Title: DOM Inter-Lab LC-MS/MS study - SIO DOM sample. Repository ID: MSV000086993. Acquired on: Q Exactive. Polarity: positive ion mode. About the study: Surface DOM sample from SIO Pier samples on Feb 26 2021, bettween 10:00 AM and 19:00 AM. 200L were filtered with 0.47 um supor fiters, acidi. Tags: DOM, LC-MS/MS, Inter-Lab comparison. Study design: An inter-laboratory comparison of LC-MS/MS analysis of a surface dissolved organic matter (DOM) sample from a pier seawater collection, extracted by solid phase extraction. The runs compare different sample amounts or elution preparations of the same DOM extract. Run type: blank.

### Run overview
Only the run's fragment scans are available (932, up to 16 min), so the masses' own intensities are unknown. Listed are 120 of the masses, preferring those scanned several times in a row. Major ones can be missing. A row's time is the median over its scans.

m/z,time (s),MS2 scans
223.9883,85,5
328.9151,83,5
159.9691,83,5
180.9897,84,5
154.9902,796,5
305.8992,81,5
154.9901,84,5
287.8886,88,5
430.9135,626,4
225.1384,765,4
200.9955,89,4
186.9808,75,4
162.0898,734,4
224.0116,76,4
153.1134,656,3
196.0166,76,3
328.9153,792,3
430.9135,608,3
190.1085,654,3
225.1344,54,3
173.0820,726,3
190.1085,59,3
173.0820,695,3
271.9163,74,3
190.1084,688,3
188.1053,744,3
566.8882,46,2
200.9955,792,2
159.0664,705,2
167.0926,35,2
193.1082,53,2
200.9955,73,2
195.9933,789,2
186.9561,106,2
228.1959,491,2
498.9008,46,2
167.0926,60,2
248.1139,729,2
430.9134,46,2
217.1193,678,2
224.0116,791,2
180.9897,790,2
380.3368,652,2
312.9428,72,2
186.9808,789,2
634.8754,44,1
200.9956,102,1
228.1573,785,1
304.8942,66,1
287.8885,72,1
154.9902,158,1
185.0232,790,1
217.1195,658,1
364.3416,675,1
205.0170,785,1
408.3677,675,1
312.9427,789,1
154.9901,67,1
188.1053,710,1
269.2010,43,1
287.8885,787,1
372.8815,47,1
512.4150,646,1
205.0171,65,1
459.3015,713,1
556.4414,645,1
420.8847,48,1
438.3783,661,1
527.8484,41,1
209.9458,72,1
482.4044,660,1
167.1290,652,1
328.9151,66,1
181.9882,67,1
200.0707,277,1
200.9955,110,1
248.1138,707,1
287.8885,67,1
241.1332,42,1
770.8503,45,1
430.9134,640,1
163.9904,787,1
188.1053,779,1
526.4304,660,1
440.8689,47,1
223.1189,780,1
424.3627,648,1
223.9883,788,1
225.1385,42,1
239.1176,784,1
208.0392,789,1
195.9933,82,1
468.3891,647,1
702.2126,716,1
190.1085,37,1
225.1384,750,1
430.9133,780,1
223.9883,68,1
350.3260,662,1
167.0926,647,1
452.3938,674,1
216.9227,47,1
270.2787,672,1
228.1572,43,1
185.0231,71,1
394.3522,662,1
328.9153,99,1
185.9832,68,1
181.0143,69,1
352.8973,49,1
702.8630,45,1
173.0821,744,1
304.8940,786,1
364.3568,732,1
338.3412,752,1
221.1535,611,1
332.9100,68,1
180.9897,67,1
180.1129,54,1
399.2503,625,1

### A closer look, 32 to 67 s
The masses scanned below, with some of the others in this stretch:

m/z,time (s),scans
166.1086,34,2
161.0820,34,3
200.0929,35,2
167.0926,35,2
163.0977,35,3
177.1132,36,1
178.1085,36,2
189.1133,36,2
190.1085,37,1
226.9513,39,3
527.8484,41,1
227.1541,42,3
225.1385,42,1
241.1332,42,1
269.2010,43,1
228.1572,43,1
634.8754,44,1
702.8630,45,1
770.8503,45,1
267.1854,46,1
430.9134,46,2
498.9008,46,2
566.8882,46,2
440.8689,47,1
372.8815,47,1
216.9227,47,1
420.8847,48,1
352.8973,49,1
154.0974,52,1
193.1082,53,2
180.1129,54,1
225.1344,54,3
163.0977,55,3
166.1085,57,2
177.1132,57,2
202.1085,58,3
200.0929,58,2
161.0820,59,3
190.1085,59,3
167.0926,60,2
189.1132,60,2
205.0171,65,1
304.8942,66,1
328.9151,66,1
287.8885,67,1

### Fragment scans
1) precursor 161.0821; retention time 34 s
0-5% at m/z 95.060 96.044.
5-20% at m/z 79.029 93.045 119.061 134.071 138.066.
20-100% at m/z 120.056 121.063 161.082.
The ion is C8H9N4+. (p = 1.00).
Assigned peaks:
- 161.082 = C8H9N4+ precursor
- 134.071 = C7H8N3+ (loss of HCN)
- 120.056 = C6H6N3+ (loss of C2H3N)
- 119.061 = C7H7N2+ (loss of CH2N2)
- 95.060 = C5H7N2+ (loss of C3H2N2)
- 93.045 = C5H5N2+ (loss of C3H4N2)
- 79.029 = C4H3N2+ (loss of C4H6N2)

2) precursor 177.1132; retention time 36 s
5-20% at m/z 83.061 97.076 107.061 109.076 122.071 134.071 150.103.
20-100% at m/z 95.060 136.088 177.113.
The ion is C9H13N4+. (p = 0.93).
Assigned peaks:
- 177.113 = C9H13N4+ precursor
- 150.103 = C8H12N3+ (loss of HCN)
- 136.088 = C7H10N3+ (loss of C2H3N)
- 134.071 = C7H8N3+ (loss of C2H5N)
- 122.071 = C6H8N3+ (loss of C3H5N)
- 109.076 = C6H9N2+ (loss of C3H4N2)
- 107.061 = C6H7N2+ (loss of C3H6N2)
- 97.076 = C5H9N2+ (loss of C4H4N2)
- 95.060 = C5H7N2+ (loss of C4H6N2)
- 83.061 = C4H7N2+ (loss of C5H6N2)

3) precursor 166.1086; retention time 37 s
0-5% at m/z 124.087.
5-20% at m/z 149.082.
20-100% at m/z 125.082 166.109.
The ion is C7H12N5+. (p = 1.00).
Assigned peaks:
- 166.109 = C7H12N5+ precursor
- 149.082 = C7H9N4+ (loss of NH3)
- 125.082 = C5H9N4+ (loss of C2H3N)
- 124.087 = C6H10N3+ (loss of CH2N2)

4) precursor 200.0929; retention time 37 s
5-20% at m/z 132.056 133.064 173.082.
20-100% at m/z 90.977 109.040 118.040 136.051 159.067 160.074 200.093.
The ion is C10H10N5+. (p = 0.93).
Assigned peaks:
- 200.093 = C10H10N5+ precursor
- 173.082 = C9H9N4+ (loss of HCN)
- 159.067 = C8H7N4+ (loss of C2H3N)
- 132.056 = C7H6N3+ (loss of C3H4N2)
- 118.040 = C6H4N3+ (loss of C4H6N2)

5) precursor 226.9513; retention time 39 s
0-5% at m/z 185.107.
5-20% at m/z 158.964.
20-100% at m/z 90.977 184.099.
Likely salt cluster ion. (p = 0.80)

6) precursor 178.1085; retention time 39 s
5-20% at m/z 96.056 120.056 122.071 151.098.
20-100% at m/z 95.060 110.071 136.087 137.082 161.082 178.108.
The ion is C8H12N5+. (p = 1.00).
Assigned peaks:
- 178.108 = C8H12N5+ precursor
- 161.082 = C8H9N4+ (loss of NH3)
- 151.098 = C7H11N4+ (loss of HCN)
- 137.082 = C6H9N4+ (loss of C2H3N)
- 136.087 = C7H10N3+ (loss of CH2N2)
- 122.071 = C6H8N3+ (loss of C2H4N2)
- 120.056 = C6H6N3+ (loss of C2H6N2)
- 110.071 = C5H8N3+ (loss of C3H4N2)
- 96.056 = C4H6N3+ (loss of C4H6N2)
- 95.060 = C5H7N2+ (loss of C3H5N3)

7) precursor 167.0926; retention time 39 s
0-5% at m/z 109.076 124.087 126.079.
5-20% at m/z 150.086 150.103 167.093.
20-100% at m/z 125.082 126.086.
Ion C7H11N4O+, likely [M+H]+ of C7H10N4O; structure open. (p = 0.93). Class: Organonitrogen compounds.
Possible structures for C7H10N4O [M+H]+ (probability):
- CC(=O)Nc1nc(C)nc(C)n1 (in silico) 0.06
- CC(=O)Nc1nnc(C)c(C)n1 (in silico) 0.05
- N-[6-(methylamino)pyrimidin-4-yl]acetamide, CNc1cc(NC(C)=O)ncn1 0.04
- other 0.85
Assigned peaks:
- 167.093 = C7H11N4O+ precursor
- 125.082 = C5H9N4+ (loss of C2H2O)

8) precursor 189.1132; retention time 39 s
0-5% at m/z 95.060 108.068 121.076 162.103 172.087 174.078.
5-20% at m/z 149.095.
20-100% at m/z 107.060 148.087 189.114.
The ion is C10H13N4+. (p = 0.99).
Assigned peaks:
- 189.114 = C10H13N4+ precursor
- 148.087 = C8H10N3+ (loss of C2H3N)
- 107.060 = C6H7N2+ (loss of C4H6N2)

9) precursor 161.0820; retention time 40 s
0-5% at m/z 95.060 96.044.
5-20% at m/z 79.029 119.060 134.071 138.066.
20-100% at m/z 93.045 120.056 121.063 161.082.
The ion is C8H9N4+. (p = 1.00).
Assigned peaks:
- 161.082 = C8H9N4+ precursor
- 134.071 = C7H8N3+ (loss of HCN)
- 120.056 = C6H6N3+ (loss of C2H3N)
- 119.060 = C7H7N2+ (loss of CH2N2)
- 95.060 = C5H7N2+ (loss of C3H2N2)
- 93.045 = C5H5N2+ (loss of C3H4N2)
- 79.029 = C4H3N2+ (loss of C4H6N2)

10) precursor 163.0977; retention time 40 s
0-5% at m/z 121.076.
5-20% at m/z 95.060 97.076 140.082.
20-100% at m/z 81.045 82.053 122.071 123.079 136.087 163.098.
The ion is C8H11N4+. (p = 1.00).
Assigned peaks:
- 163.098 = C8H11N4+ precursor
- 136.087 = C7H10N3+ (loss of HCN)
- 122.071 = C6H8N3+ (loss of C2H3N)
- 121.076 = C7H9N2+ (loss of CH2N2)
- 97.076 = C5H9N2+ (loss of C3H2N2)
- 95.060 = C5H7N2+ (loss of C3H4N2)
- 81.045 = C4H5N2+ (loss of C4H6N2)

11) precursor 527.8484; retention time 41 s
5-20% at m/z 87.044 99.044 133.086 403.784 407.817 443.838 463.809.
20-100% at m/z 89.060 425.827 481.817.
Small ions: 89.060 C4H9O2+, 87.044 C4H7O2+. Commonly read as 89.060 (polyethylene glycol unit), though other structures fit.

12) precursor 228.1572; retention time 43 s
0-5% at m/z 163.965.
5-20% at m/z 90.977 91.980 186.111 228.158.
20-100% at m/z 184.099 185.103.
The ion is C15H19N2+. What was isolated is the M+1 isotope of that ion.

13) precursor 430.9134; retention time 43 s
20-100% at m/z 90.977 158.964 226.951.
Likely salt cluster ion. (p = 0.80)

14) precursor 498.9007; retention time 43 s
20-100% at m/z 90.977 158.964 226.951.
Likely salt cluster ion. (p = 0.96)

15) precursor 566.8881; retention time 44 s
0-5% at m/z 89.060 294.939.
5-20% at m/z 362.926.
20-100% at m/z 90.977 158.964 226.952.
Likely salt cluster ion. (p = 0.80)

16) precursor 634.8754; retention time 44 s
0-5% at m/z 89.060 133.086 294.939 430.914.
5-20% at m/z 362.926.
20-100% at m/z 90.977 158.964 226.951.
Likely salt cluster ion. (p = 0.80)

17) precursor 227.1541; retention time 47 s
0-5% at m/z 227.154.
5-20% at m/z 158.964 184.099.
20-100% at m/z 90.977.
The ion is C15H19N2+. Some main peaks are unassigned, so the spectrum may be mixed.

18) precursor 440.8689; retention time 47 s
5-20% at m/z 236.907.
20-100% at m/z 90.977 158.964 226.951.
Likely inorganic or metal-containing ion. (p = 0.80)

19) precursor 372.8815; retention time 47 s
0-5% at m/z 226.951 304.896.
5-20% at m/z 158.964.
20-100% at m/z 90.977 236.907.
Likely inorganic or metal-containing ion. (p = 0.80)

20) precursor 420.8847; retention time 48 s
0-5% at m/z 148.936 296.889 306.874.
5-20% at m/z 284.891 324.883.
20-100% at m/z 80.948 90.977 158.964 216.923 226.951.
Likely inorganic or metal-containing ion. (p = 0.80)

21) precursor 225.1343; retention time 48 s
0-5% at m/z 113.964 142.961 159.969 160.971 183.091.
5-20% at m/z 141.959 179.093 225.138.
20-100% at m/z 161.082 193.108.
[M+H]+ of C10H16N4O2; best candidate, uncertain: COC(CNc1c(C#N)c(C)nn1C)OC. (p = 0.56).
Possible structures for C10H16N4O2 [M+H]+ (probability):
- COC(CNc1c(C#N)c(C)nn1C)OC 0.56
- other 0.44
Assigned peaks:
- 193.108 = C9H13N4O+ (loss of CH4O)
- 179.093 = C8H11N4O+ (loss of C2H6O)
- 161.082 = C8H9N4+

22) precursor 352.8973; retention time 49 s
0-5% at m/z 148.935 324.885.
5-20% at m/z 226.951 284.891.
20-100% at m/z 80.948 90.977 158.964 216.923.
Likely inorganic or metal-containing ion. (p = 0.80)

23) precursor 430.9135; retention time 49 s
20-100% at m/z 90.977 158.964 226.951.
Likely salt cluster ion. (p = 0.80)

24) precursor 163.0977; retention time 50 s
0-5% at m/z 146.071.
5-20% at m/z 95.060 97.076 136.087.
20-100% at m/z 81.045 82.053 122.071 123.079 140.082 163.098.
The ion is C8H11N4+. (p = 1.00).
Assigned peaks:
- 146.071 = C8H8N3+ (loss of NH3)
- 136.087 = C7H10N3+ (loss of HCN)
- 122.071 = C6H8N3+ (loss of C2H3N)
- 97.076 = C5H9N2+ (loss of C3H2N2)
- 95.060 = C5H7N2+ (loss of C3H4N2)
- 81.045 = C4H5N2+ (loss of C4H6N2)

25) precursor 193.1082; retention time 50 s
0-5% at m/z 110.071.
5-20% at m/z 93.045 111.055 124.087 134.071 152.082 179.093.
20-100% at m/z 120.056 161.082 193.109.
The ion is C9H13N4O+. May be an in-source fragment. (p = 0.99).
Assigned peaks:
- 193.109 = C9H13N4O+ precursor
- 179.093 = C8H11N4O+ (loss of CH2)
- 161.082 = C8H9N4+ (loss of CH4O)
- 152.082 = C7H10N3O+ (loss of C2H3N)
- 134.071 = C7H8N3+ (loss of C2H5NO)
- 124.087 = C6H10N3+ (loss of C3H3NO)
- 120.056 = C6H6N3+ (loss of C3H7NO)
- 111.055 = C5H7N2O+ (loss of C4H6N2)
- 110.071 = C5H8N3+ (loss of C4H5NO)
- 93.045 = C5H5N2+

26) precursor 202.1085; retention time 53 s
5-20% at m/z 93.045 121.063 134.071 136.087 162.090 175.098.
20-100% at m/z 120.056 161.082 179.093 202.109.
The ion is C10H12N5+. (p = 0.99).
Assigned peaks:
- 202.109 = C10H12N5+ precursor
- 175.098 = C9H11N4+ (loss of HCN)
- 161.082 = C8H9N4+ (loss of C2H3N)
- 136.087 = C7H10N3+ (loss of C3H2N2)
- 134.071 = C7H8N3+ (loss of C3H4N2)
- 120.056 = C6H6N3+ (loss of C4H6N2)
- 93.045 = C5H5N2+

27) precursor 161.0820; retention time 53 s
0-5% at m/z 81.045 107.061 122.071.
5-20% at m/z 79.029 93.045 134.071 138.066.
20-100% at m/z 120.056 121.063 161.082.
The ion is C8H9N4+. (p = 1.00).
Assigned peaks:
- 161.082 = C8H9N4+ precursor
- 134.071 = C7H8N3+ (loss of HCN)
- 120.056 = C6H6N3+ (loss of C2H3N)
- 107.061 = C6H7N2+ (loss of C2H2N2)
- 93.045 = C5H5N2+ (loss of C3H4N2)
- 81.045 = C4H5N2+ (loss of C4H4N2)
- 79.029 = C4H3N2+ (loss of C4H6N2)

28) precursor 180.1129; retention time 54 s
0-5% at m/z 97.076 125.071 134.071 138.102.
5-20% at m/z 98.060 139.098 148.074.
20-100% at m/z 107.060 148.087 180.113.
Ion C9H14N3O+, likely [M+H]+ of C9H13N3O; structure open. (p = 0.84).
Assigned peaks:
- 180.113 = C9H14N3O+ precursor
- 148.087 = C8H10N3+ (loss of CH4O)
- 138.102 = C7H12N3+ (loss of C2H2O)
- 107.060 = C6H7N2+ (loss of C3H7NO)
- 98.060 = C5H8NO+ (loss of C4H6N2)

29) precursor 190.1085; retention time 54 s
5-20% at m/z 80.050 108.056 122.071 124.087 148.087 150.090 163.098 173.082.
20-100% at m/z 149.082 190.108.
The ion is C9H12N5+. (p = 0.99).
Assigned peaks:
- 190.108 = C9H12N5+ precursor
- 173.082 = C9H9N4+ (loss of NH3)
- 163.098 = C8H11N4+ (loss of HCN)
- 149.082 = C7H9N4+ (loss of C2H3N)
- 148.087 = C8H10N3+ (loss of CH2N2)
- 124.087 = C6H10N3+ (loss of C3H2N2)
- 122.071 = C6H8N3+ (loss of C3H4N2)
- 108.056 = C5H6N3+ (loss of C4H6N2)
- 80.050 = C5H6N+

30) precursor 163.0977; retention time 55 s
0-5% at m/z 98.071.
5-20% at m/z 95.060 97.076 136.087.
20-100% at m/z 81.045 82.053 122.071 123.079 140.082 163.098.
The ion is C8H11N4+. (p = 1.00).
Assigned peaks:
- 163.098 = C8H11N4+ precursor
- 136.087 = C7H10N3+ (loss of HCN)
- 122.071 = C6H8N3+ (loss of C2H3N)
- 98.071 = C4H8N3+ (loss of C4H3N)
- 97.076 = C5H9N2+ (loss of C3H2N2)
- 95.060 = C5H7N2+ (loss of C3H4N2)
- 81.045 = C4H5N2+ (loss of C4H6N2)

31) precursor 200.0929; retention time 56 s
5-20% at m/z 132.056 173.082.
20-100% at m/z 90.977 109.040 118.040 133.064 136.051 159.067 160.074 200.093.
The ion is C10H10N5+. (p = 0.93).
Assigned peaks:
- 200.093 = C10H10N5+ precursor
- 173.082 = C9H9N4+ (loss of HCN)
- 159.067 = C8H7N4+ (loss of C2H3N)
- 132.056 = C7H6N3+ (loss of C3H4N2)
- 118.040 = C6H4N3+ (loss of C4H6N2)

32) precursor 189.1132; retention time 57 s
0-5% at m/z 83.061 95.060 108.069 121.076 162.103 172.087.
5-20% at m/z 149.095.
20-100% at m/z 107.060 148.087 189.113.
The ion is C10H13N4+. (p = 0.99).
Assigned peaks:
- 189.113 = C10H13N4+ precursor
- 162.103 = C9H12N3+ (loss of HCN)
- 148.087 = C8H10N3+ (loss of C2H3N)
- 107.060 = C6H7N2+ (loss of C4H6N2)

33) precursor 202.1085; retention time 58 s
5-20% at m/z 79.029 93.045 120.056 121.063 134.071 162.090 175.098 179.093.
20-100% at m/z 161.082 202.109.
The ion is C10H12N5+. (p = 0.99).
Assigned peaks:
- 202.109 = C10H12N5+ precursor
- 175.098 = C9H11N4+ (loss of HCN)
- 161.082 = C8H9N4+ (loss of C2H3N)
- 134.071 = C7H8N3+ (loss of C3H4N2)
- 120.056 = C6H6N3+ (loss of C4H6N2)
- 93.045 = C5H5N2+
- 79.029 = C4H3N2+

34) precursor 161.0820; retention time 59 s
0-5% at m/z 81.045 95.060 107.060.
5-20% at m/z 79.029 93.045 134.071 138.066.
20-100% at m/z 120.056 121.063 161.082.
The ion is C8H9N4+. (p = 1.00).
Assigned peaks:
- 161.082 = C8H9N4+ precursor
- 134.071 = C7H8N3+ (loss of HCN)
- 120.056 = C6H6N3+ (loss of C2H3N)
- 107.060 = C6H7N2+ (loss of C2H2N2)
- 95.060 = C5H7N2+ (loss of C3H2N2)
- 93.045 = C5H5N2+ (loss of C3H4N2)
- 79.029 = C4H3N2+ (loss of C4H6N2)

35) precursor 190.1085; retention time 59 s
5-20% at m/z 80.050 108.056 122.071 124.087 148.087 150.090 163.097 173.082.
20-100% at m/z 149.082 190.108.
The ion is C9H12N5+. (p = 0.99).
Assigned peaks:
- 190.108 = C9H12N5+ precursor
- 173.082 = C9H9N4+ (loss of NH3)
- 163.097 = C8H11N4+ (loss of HCN)
- 149.082 = C7H9N4+ (loss of C2H3N)
- 148.087 = C8H10N3+ (loss of CH2N2)
- 124.087 = C6H10N3+ (loss of C3H2N2)
- 122.071 = C6H8N3+ (loss of C3H4N2)
- 108.056 = C5H6N3+ (loss of C4H6N2)
- 80.050 = C5H6N+

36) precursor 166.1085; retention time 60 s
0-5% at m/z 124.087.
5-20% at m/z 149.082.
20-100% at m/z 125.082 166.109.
The ion is C7H12N5+. (p = 1.00).
Assigned peaks:
- 166.109 = C7H12N5+ precursor
- 149.082 = C7H9N4+ (loss of NH3)
- 125.082 = C5H9N4+ (loss of C2H3N)
- 124.087 = C6H10N3+ (loss of CH2N2)

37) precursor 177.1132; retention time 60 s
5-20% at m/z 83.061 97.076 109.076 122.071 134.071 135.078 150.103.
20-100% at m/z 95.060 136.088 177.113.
The ion is C9H13N4+. (p = 1.00).
Assigned peaks:
- 177.113 = C9H13N4+ precursor
- 150.103 = C8H12N3+ (loss of HCN)
- 136.088 = C7H10N3+ (loss of C2H3N)
- 134.071 = C7H8N3+ (loss of C2H5N)
- 122.071 = C6H8N3+ (loss of C3H5N)
- 109.076 = C6H9N2+ (loss of C3H4N2)
- 97.076 = C5H9N2+ (loss of C4H4N2)
- 95.060 = C5H7N2+ (loss of C4H6N2)
- 83.061 = C4H7N2+ (loss of C5H6N2)

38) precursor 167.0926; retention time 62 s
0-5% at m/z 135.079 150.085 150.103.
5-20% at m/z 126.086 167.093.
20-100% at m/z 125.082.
Ion C7H11N4O+, likely [M+H]+ of C7H10N4O; structure open. (p = 0.93). Class: Organonitrogen compounds.
Possible structures for C7H10N4O [M+H]+ (probability):
- CC(=O)Nc1nc(C)nc(C)n1 (in silico) 0.06
- CC(=O)Nc1nnc(C)c(C)n1 (in silico) 0.05
- N-[6-(methylamino)pyrimidin-4-yl]acetamide, CNc1cc(NC(C)=O)ncn1 0.04
- other 0.85
Assigned peaks:
- 167.093 = C7H11N4O+ precursor
- 125.082 = C5H9N4+ (loss of C2H2O)

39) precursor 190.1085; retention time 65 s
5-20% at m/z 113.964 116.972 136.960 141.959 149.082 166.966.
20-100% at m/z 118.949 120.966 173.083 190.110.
The ion is C9H12N5+. A better scan would help confirm this.

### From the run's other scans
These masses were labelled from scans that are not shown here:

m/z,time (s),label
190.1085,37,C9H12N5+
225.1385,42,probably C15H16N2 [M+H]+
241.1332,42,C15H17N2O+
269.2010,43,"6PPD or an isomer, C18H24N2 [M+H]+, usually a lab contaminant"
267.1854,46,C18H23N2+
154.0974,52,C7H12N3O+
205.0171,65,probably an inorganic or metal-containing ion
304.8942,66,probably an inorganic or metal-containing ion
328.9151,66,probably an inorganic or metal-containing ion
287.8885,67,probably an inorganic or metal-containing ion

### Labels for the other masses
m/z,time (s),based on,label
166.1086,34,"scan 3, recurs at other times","C7H12N5+ (perhaps background, or a peak's tail)"
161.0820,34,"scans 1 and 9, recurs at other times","C8H9N4+ (perhaps background, or a peak's tail)"
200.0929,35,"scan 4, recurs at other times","C10H10N5+ (perhaps background, or a peak's tail)"
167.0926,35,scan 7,probably C7H10N4O [M+H]+
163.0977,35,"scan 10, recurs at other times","C8H11N4+ (perhaps background, or a peak's tail)"
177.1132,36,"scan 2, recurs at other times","C9H13N4+ (perhaps background, or a peak's tail)"
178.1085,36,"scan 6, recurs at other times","C8H12N5+ (perhaps background, or a peak's tail)"
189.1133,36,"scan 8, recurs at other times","C10H13N4+ (perhaps background, or a peak's tail)"
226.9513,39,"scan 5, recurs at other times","probably a salt cluster ion (perhaps background, or a peak's tail)"
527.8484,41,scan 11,no label
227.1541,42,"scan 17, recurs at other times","probably C15H19N2+ (the spectrum may be mixed) (perhaps background, or a peak's tail)"
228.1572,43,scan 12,perhaps an isotope peak of C15H19N2+
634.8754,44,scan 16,probably a salt cluster ion
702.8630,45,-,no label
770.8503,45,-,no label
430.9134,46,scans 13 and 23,probably a salt cluster ion
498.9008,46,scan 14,probably a salt cluster ion
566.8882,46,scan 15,probably a salt cluster ion
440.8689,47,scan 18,probably an inorganic or metal-containing ion
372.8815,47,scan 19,probably an inorganic or metal-containing ion
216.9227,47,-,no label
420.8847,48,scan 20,probably an inorganic or metal-containing ion
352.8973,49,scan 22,probably an inorganic or metal-containing ion
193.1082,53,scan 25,C9H13N4O+
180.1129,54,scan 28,probably C9H13N3O [M+H]+
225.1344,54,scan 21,"tentatively COC(CNc1c(C#N)c(C)nn1C)OC, C10H16N4O2 [M+H]+"
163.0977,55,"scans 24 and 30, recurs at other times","C8H11N4+ (perhaps background, or a peak's tail)"
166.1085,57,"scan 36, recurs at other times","C7H12N5+ (perhaps background, or a peak's tail)"
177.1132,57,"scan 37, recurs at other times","C9H13N4+ (perhaps background, or a peak's tail)"
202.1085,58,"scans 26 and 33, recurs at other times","C10H12N5+ (perhaps background, or a peak's tail)"
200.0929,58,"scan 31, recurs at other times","C10H10N5+ (perhaps background, or a peak's tail)"
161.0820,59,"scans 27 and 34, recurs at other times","C8H9N4+ (perhaps background, or a peak's tail)"
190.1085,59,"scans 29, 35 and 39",C9H12N5+
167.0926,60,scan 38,probably C7H10N4O [M+H]+
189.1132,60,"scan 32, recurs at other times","C10H13N4+ (perhaps background, or a peak's tail)"